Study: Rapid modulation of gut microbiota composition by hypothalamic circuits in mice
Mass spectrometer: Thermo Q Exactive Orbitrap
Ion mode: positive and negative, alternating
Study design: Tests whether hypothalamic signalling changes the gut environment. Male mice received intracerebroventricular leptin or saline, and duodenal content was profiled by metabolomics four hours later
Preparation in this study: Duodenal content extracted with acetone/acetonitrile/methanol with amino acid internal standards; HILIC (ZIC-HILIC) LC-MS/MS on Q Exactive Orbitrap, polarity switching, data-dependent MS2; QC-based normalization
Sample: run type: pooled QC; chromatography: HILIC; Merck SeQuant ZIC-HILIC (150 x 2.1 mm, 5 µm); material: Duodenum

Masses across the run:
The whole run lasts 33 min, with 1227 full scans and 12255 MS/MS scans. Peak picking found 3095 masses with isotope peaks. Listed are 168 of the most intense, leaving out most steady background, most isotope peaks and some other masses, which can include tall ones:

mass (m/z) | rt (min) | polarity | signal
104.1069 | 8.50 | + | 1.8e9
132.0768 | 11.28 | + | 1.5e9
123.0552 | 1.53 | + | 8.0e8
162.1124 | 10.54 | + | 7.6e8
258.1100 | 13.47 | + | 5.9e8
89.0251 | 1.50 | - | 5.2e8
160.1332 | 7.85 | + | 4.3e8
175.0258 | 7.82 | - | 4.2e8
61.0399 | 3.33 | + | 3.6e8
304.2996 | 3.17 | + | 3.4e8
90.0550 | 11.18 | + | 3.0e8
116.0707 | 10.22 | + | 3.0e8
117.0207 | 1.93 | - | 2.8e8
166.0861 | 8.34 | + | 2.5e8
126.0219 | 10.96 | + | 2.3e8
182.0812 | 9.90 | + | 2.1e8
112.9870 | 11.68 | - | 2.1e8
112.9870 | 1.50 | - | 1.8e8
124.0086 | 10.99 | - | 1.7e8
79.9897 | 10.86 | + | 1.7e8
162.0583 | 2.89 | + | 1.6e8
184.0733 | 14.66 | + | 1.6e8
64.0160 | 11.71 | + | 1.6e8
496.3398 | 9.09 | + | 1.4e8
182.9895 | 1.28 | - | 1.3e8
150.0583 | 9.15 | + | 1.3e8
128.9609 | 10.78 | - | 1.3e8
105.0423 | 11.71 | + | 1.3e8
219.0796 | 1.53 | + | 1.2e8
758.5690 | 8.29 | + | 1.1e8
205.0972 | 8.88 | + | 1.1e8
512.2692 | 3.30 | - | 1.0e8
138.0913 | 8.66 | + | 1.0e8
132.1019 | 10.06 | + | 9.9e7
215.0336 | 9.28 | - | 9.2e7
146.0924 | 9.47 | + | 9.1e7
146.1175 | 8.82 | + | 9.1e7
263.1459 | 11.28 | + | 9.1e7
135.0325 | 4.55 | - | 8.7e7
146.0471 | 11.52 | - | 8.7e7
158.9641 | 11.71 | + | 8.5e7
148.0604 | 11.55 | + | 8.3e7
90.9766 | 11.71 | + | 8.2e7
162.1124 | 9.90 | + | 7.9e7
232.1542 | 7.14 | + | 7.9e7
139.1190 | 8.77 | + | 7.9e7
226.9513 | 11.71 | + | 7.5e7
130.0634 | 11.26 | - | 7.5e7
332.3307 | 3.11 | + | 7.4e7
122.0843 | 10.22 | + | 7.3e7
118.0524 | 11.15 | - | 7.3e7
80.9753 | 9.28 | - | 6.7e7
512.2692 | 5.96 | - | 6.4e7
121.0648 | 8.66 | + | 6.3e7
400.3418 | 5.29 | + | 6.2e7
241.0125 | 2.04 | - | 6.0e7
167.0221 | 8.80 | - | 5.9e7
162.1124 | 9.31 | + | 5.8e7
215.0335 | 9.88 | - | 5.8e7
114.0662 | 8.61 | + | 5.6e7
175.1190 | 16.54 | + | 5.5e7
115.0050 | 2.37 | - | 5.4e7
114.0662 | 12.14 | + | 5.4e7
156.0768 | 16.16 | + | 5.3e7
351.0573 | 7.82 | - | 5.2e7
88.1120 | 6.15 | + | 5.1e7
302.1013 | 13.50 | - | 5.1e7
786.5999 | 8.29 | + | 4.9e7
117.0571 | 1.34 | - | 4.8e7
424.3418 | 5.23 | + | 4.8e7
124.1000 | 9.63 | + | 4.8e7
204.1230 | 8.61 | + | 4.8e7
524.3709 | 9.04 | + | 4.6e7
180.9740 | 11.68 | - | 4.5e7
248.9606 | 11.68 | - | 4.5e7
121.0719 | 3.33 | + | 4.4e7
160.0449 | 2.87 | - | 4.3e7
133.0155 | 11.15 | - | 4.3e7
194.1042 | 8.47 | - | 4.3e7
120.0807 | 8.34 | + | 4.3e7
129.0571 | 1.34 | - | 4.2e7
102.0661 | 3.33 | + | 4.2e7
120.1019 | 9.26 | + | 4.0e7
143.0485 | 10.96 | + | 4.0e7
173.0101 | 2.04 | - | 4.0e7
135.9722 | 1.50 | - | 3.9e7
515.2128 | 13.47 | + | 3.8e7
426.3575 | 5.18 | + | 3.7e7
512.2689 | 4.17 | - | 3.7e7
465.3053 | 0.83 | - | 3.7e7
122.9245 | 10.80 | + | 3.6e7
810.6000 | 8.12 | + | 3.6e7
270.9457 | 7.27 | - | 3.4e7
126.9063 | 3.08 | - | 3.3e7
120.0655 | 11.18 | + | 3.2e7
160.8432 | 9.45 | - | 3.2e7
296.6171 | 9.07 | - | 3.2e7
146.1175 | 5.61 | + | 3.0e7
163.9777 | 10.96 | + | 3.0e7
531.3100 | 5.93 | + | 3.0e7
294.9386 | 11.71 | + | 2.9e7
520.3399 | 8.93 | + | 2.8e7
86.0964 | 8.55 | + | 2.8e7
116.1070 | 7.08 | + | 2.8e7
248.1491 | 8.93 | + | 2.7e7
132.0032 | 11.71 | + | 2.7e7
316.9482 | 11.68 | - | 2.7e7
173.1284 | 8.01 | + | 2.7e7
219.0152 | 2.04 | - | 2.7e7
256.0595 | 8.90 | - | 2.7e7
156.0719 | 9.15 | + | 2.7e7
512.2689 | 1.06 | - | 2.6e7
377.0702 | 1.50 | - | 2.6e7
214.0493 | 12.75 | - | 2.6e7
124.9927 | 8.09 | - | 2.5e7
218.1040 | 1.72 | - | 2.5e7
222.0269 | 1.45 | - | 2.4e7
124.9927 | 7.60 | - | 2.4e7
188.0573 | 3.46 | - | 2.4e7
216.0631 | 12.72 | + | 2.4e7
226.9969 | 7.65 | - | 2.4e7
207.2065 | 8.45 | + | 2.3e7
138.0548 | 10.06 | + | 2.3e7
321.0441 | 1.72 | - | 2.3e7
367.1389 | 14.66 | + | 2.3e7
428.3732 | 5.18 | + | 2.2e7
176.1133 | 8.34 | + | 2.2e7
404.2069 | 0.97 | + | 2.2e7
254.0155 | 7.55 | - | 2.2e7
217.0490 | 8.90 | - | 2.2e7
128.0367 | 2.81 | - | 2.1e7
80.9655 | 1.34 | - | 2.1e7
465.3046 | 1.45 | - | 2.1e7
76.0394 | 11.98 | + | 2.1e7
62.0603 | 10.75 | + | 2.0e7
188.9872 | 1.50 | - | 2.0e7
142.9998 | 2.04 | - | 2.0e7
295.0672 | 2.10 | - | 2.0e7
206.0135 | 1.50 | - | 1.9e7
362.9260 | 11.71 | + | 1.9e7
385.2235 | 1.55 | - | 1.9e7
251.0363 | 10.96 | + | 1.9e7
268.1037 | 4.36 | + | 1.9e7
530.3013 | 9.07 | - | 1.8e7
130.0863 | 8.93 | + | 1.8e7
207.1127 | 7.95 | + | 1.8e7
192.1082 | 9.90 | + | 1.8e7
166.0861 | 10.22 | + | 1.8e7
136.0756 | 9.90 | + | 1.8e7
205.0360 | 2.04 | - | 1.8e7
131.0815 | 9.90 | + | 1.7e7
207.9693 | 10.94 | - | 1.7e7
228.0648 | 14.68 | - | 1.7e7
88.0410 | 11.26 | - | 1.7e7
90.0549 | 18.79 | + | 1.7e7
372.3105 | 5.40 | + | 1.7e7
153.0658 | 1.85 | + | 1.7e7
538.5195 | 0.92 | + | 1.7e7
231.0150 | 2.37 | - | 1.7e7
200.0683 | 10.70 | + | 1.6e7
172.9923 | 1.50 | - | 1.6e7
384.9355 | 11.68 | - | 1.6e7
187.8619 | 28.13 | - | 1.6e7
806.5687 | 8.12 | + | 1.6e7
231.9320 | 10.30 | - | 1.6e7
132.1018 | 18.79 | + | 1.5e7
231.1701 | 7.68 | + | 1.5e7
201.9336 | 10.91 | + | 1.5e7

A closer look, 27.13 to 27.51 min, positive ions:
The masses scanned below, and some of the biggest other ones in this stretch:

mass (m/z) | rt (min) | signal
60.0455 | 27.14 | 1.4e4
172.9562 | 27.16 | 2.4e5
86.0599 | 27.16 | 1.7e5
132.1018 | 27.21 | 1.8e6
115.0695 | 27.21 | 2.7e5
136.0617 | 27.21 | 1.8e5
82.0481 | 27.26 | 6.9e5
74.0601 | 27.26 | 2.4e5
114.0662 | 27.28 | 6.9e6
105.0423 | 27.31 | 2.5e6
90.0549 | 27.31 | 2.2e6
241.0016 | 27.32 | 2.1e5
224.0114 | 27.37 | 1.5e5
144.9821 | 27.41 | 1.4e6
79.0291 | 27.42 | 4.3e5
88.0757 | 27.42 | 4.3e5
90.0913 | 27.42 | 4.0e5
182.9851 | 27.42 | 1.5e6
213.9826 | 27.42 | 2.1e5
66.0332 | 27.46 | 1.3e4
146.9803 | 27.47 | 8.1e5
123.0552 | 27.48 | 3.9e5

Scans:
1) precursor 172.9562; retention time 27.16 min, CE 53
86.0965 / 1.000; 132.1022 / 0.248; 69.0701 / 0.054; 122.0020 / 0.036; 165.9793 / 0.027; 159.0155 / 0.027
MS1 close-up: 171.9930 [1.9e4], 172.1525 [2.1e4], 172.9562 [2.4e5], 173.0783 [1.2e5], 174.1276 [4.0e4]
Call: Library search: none. No confident formula.

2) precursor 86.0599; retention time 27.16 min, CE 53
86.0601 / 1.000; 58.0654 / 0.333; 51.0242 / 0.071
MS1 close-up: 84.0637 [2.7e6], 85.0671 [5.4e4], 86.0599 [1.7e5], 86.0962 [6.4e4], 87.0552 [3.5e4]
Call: Composition C4H8NO+; not identified further. This scan alone may not settle the call.
Structure candidates for C4H7NO [M+H]+, most likely first: 1,3-dimethylaziridin-2-one, CC1C(=O)N1C, p=0.20; 3-ethylaziridin-2-one, CCC1NC1=O, p=0.04; other, p=0.76
Peaks: 58.0654 C3H8N+ (loss of CO); 86.0601 C4H8NO+ (precursor)

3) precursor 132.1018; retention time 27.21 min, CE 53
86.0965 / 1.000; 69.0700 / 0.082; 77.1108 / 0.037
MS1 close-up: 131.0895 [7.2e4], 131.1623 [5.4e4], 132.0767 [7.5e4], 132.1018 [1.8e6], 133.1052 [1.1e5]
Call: Ion C6H14NO2+, likely [M+H]+ of C6H13NO2; structure open. Likely class: Carboxylic acids and derivatives.
Structure candidates for C6H13NO2 [M+H]+, most likely first: Leucine, CC(C)CC(N)C(=O)O, p=0.28; Isoleucine, CCC(C)C(N)C(=O)O, p=0.07; other, p=0.65
Peaks: 69.0700 C5H9+ (loss of CH5NO2); 86.0965 C5H12N+ (loss of CH2O2)

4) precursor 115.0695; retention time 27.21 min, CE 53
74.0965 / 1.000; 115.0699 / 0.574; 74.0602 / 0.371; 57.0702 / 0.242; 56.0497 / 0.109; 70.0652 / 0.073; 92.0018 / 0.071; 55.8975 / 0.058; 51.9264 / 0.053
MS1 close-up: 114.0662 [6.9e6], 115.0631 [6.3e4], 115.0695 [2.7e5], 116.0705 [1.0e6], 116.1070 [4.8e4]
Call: Ion formula probably C4H8N3O+. What was isolated is the M+1 isotope of that ion.

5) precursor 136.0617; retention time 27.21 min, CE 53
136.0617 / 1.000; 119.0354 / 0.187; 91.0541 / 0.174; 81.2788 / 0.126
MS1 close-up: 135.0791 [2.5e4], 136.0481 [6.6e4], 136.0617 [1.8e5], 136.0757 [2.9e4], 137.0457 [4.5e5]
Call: Composition C5H6N5+; not identified further.

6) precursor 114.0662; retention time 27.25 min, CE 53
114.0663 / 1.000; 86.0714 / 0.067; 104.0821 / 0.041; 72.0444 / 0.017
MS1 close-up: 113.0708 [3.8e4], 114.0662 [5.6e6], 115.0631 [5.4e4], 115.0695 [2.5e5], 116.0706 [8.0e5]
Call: [M+H]+ of C4H7N3O, probably Creatinine, CN1CC(=O)NC1=N.
Structure candidates, most likely first: Creatinine, CN1CC(=O)NC1=N as [M+H]+, p=0.71; Creatine, CN(CC(=O)O)C(=N)N as [M+H-H2O]+, p=0.05; other, p=0.24
Peaks: 72.0444 C3H6NO+ (loss of CH2N2); 86.0714 C3H8N3+ (loss of CO); 114.0663 C4H8N3O+ (precursor)

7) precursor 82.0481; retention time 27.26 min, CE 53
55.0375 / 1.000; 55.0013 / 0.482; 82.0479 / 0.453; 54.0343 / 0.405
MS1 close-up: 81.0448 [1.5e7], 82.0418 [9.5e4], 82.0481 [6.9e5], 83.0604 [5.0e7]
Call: Composition C4H5N2+; not identified further. What was isolated is the M+1 isotope of that ion.

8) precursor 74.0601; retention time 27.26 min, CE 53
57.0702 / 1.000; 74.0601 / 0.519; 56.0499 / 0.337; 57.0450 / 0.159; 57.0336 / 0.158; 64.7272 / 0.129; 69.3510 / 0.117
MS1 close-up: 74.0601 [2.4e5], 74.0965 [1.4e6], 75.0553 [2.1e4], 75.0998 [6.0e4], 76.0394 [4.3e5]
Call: Ion C3H8NO+, likely [M+H]+ of C3H7NO; structure open. The spectrum may be mixed.

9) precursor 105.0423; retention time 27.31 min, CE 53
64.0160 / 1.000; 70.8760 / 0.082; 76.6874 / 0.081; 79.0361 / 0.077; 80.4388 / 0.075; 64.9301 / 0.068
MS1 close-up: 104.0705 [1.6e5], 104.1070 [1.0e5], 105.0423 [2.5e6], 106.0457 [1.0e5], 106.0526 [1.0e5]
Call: Composition C4H6N2Na+; not identified further. This ion alone may not settle the call.
Peaks: 64.0160 C2H3NNa+ (loss of C2H3N)

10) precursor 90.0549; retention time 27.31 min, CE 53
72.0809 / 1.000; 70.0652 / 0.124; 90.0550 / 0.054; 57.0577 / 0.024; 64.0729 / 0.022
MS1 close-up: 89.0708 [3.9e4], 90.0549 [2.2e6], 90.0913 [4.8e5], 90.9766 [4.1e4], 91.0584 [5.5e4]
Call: Ion formula probably C3H8NO2+. Much of the strong signal is not assigned to this ion.

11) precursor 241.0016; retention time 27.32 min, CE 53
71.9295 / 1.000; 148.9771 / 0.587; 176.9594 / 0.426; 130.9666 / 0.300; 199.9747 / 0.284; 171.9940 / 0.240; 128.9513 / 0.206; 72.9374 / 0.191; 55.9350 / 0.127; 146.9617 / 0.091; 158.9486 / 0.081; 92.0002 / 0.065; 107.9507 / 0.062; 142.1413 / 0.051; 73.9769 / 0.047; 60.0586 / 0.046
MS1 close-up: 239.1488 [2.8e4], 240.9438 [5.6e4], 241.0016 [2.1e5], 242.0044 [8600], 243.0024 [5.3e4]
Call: Likely inorganic or metal-containing ion.

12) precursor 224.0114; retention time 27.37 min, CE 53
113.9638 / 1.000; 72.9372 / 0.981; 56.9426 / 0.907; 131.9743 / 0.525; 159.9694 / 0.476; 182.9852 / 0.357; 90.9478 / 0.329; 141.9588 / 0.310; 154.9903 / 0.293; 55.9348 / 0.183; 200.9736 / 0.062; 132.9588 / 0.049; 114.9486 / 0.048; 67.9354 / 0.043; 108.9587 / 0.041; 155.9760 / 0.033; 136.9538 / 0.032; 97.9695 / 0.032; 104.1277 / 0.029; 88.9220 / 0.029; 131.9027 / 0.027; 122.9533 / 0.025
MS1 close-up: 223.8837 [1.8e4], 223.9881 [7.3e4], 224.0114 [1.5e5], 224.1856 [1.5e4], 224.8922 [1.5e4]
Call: Likely inorganic or metal-containing ion.

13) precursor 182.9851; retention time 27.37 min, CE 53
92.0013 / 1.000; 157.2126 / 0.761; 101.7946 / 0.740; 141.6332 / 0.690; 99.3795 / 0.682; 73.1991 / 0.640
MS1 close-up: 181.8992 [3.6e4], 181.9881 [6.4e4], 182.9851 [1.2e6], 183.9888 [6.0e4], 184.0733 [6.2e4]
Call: Likely inorganic or metal-containing ion. This scan alone may not settle the call.

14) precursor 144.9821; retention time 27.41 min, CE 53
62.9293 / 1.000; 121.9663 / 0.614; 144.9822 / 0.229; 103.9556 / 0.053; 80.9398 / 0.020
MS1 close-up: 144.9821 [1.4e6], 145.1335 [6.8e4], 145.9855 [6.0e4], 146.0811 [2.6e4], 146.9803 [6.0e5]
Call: Likely inorganic or metal-containing ion.

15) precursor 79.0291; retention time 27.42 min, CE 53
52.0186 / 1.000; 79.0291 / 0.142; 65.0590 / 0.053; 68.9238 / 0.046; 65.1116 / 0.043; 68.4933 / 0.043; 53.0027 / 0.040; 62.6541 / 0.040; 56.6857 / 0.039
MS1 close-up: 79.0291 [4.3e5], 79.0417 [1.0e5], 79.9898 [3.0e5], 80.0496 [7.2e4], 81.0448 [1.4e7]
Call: Ion C4H3N2+, likely [M+H]+ of C4H2N2; structure open.
Structure candidates for C4H2N2 [M+H]+, most likely first: fumaronitrile, N#CC=CC#N, p=0.13; other, p=0.87
Peaks: 52.0186 C3H2N+ (loss of HCN); 79.0291 C4H3N2+ (precursor)

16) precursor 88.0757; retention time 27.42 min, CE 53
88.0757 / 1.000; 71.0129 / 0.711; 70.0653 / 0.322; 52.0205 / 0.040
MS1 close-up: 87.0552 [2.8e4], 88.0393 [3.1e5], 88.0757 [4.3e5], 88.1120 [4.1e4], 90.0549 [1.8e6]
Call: Ion C4H10NO+, likely [M+H]+ of C4H9NO; structure open.

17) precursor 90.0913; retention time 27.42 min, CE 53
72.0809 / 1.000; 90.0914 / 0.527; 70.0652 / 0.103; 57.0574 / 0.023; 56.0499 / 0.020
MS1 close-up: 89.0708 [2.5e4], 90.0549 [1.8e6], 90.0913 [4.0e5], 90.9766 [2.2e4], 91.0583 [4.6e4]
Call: [M+H]+ of C4H11NO, probably Dimethylethanolamine, CN(C)CCO. The spectrum may be mixed.
Structure candidates for C4H11NO [M+H]+, most likely first: Dimethylethanolamine, CN(C)CCO, p=0.77; other, p=0.23
Peaks: 72.0809 C4H10N+ (loss of H2O); 90.0914 C4H12NO+ (precursor)

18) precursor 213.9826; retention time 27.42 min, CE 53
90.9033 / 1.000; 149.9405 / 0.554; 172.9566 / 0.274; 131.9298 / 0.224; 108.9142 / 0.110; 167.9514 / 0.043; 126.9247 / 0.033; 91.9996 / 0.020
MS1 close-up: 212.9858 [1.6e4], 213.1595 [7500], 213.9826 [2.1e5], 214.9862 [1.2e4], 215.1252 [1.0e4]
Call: Likely inorganic or metal-containing ion.

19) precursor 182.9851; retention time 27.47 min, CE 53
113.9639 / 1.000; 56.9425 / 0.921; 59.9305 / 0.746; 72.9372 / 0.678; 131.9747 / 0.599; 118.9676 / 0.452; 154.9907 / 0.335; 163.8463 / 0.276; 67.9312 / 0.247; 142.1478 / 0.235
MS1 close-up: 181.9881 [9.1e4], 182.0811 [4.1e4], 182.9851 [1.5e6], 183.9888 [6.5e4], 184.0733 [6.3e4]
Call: Likely inorganic or metal-containing ion.

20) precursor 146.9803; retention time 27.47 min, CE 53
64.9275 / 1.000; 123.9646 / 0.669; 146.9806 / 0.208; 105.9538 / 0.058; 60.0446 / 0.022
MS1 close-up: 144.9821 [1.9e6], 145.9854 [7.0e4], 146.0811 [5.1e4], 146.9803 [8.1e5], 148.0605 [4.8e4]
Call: Likely inorganic or metal-containing ion.

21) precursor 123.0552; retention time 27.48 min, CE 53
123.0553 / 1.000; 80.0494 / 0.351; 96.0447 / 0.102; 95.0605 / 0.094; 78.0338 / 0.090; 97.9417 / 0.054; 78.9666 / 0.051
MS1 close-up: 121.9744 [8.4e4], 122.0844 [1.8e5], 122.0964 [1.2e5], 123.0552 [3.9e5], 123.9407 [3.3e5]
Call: Likely Nicotinamide, NC(=O)c1cccnc1 or a close isomer (C6H6N2O, [M+H]+). Likely class: Pyridines and derivatives.
Structure candidates for C6H6N2O [M+H]+, most likely first: Nicotinamide, NC(=O)c1cccnc1, p=0.43; other, p=0.57
Peaks: 78.0338 C5H4N+ (loss of CH3NO); 80.0494 C5H6N+ (loss of HNCO); 95.0605 C5H7N2+ (loss of CO); 96.0447 C5H6NO+ (loss of HCN); 123.0553 C6H7N2O+ (precursor)

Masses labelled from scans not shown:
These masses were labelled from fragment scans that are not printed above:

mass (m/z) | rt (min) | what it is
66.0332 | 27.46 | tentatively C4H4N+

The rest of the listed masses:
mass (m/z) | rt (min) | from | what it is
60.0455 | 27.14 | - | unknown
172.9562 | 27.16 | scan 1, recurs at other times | unknown (perhaps background, or a peak's tail)
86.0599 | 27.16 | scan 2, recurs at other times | probably C4H8NO+ (perhaps background, or a peak's tail)
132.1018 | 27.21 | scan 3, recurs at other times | probably C6H13NO2 [M+H]+ (perhaps background, or a peak's tail)
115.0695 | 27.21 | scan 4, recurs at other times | perhaps an isotope peak of C4H8N3O+ (perhaps background, or a peak's tail)
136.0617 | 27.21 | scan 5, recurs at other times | probably C5H6N5+ (perhaps background, or a peak's tail)
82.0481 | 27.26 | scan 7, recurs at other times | perhaps an isotope peak of C4H5N2+ (perhaps background, or a peak's tail)
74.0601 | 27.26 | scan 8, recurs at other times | probably C3H7NO [M+H]+ (the spectrum may be mixed) (perhaps background, or a peak's tail)
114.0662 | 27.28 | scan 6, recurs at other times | likely Creatinine, C4H7N3O [M+H]+ (perhaps background, or a peak's tail)
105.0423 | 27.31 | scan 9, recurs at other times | probably C4H6N2Na+ (perhaps background, or a peak's tail)
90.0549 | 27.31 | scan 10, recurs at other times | tentatively C3H8NO2+ (the spectrum may be mixed) (perhaps background, or a peak's tail)
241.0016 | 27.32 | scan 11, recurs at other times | probably an inorganic or metal-containing ion (perhaps background, or a peak's tail)
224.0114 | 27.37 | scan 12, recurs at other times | probably an inorganic or metal-containing ion (perhaps background, or a peak's tail)
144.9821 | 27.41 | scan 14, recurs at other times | probably an inorganic or metal-containing ion (perhaps background, or a peak's tail)
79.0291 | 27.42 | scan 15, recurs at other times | probably C4H2N2 [M+H]+ (perhaps background, or a peak's tail)
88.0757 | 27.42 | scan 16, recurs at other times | probably C4H9NO [M+H]+ (perhaps background, or a peak's tail)
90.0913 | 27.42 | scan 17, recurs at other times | likely Dimethylethanolamine, C4H11NO [M+H]+ (the spectrum may be mixed) (perhaps background, or a peak's tail)
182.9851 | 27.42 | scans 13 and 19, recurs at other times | probably an inorganic or metal-containing ion (perhaps background, or a peak's tail)
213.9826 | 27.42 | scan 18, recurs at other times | probably an inorganic or metal-containing ion (perhaps background, or a peak's tail)
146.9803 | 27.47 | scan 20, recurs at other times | probably an inorganic or metal-containing ion (perhaps background, or a peak's tail)
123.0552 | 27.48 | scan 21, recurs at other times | likely Nicotinamide or an isomer, C6H6N2O [M+H]+ (perhaps background, or a peak's tail)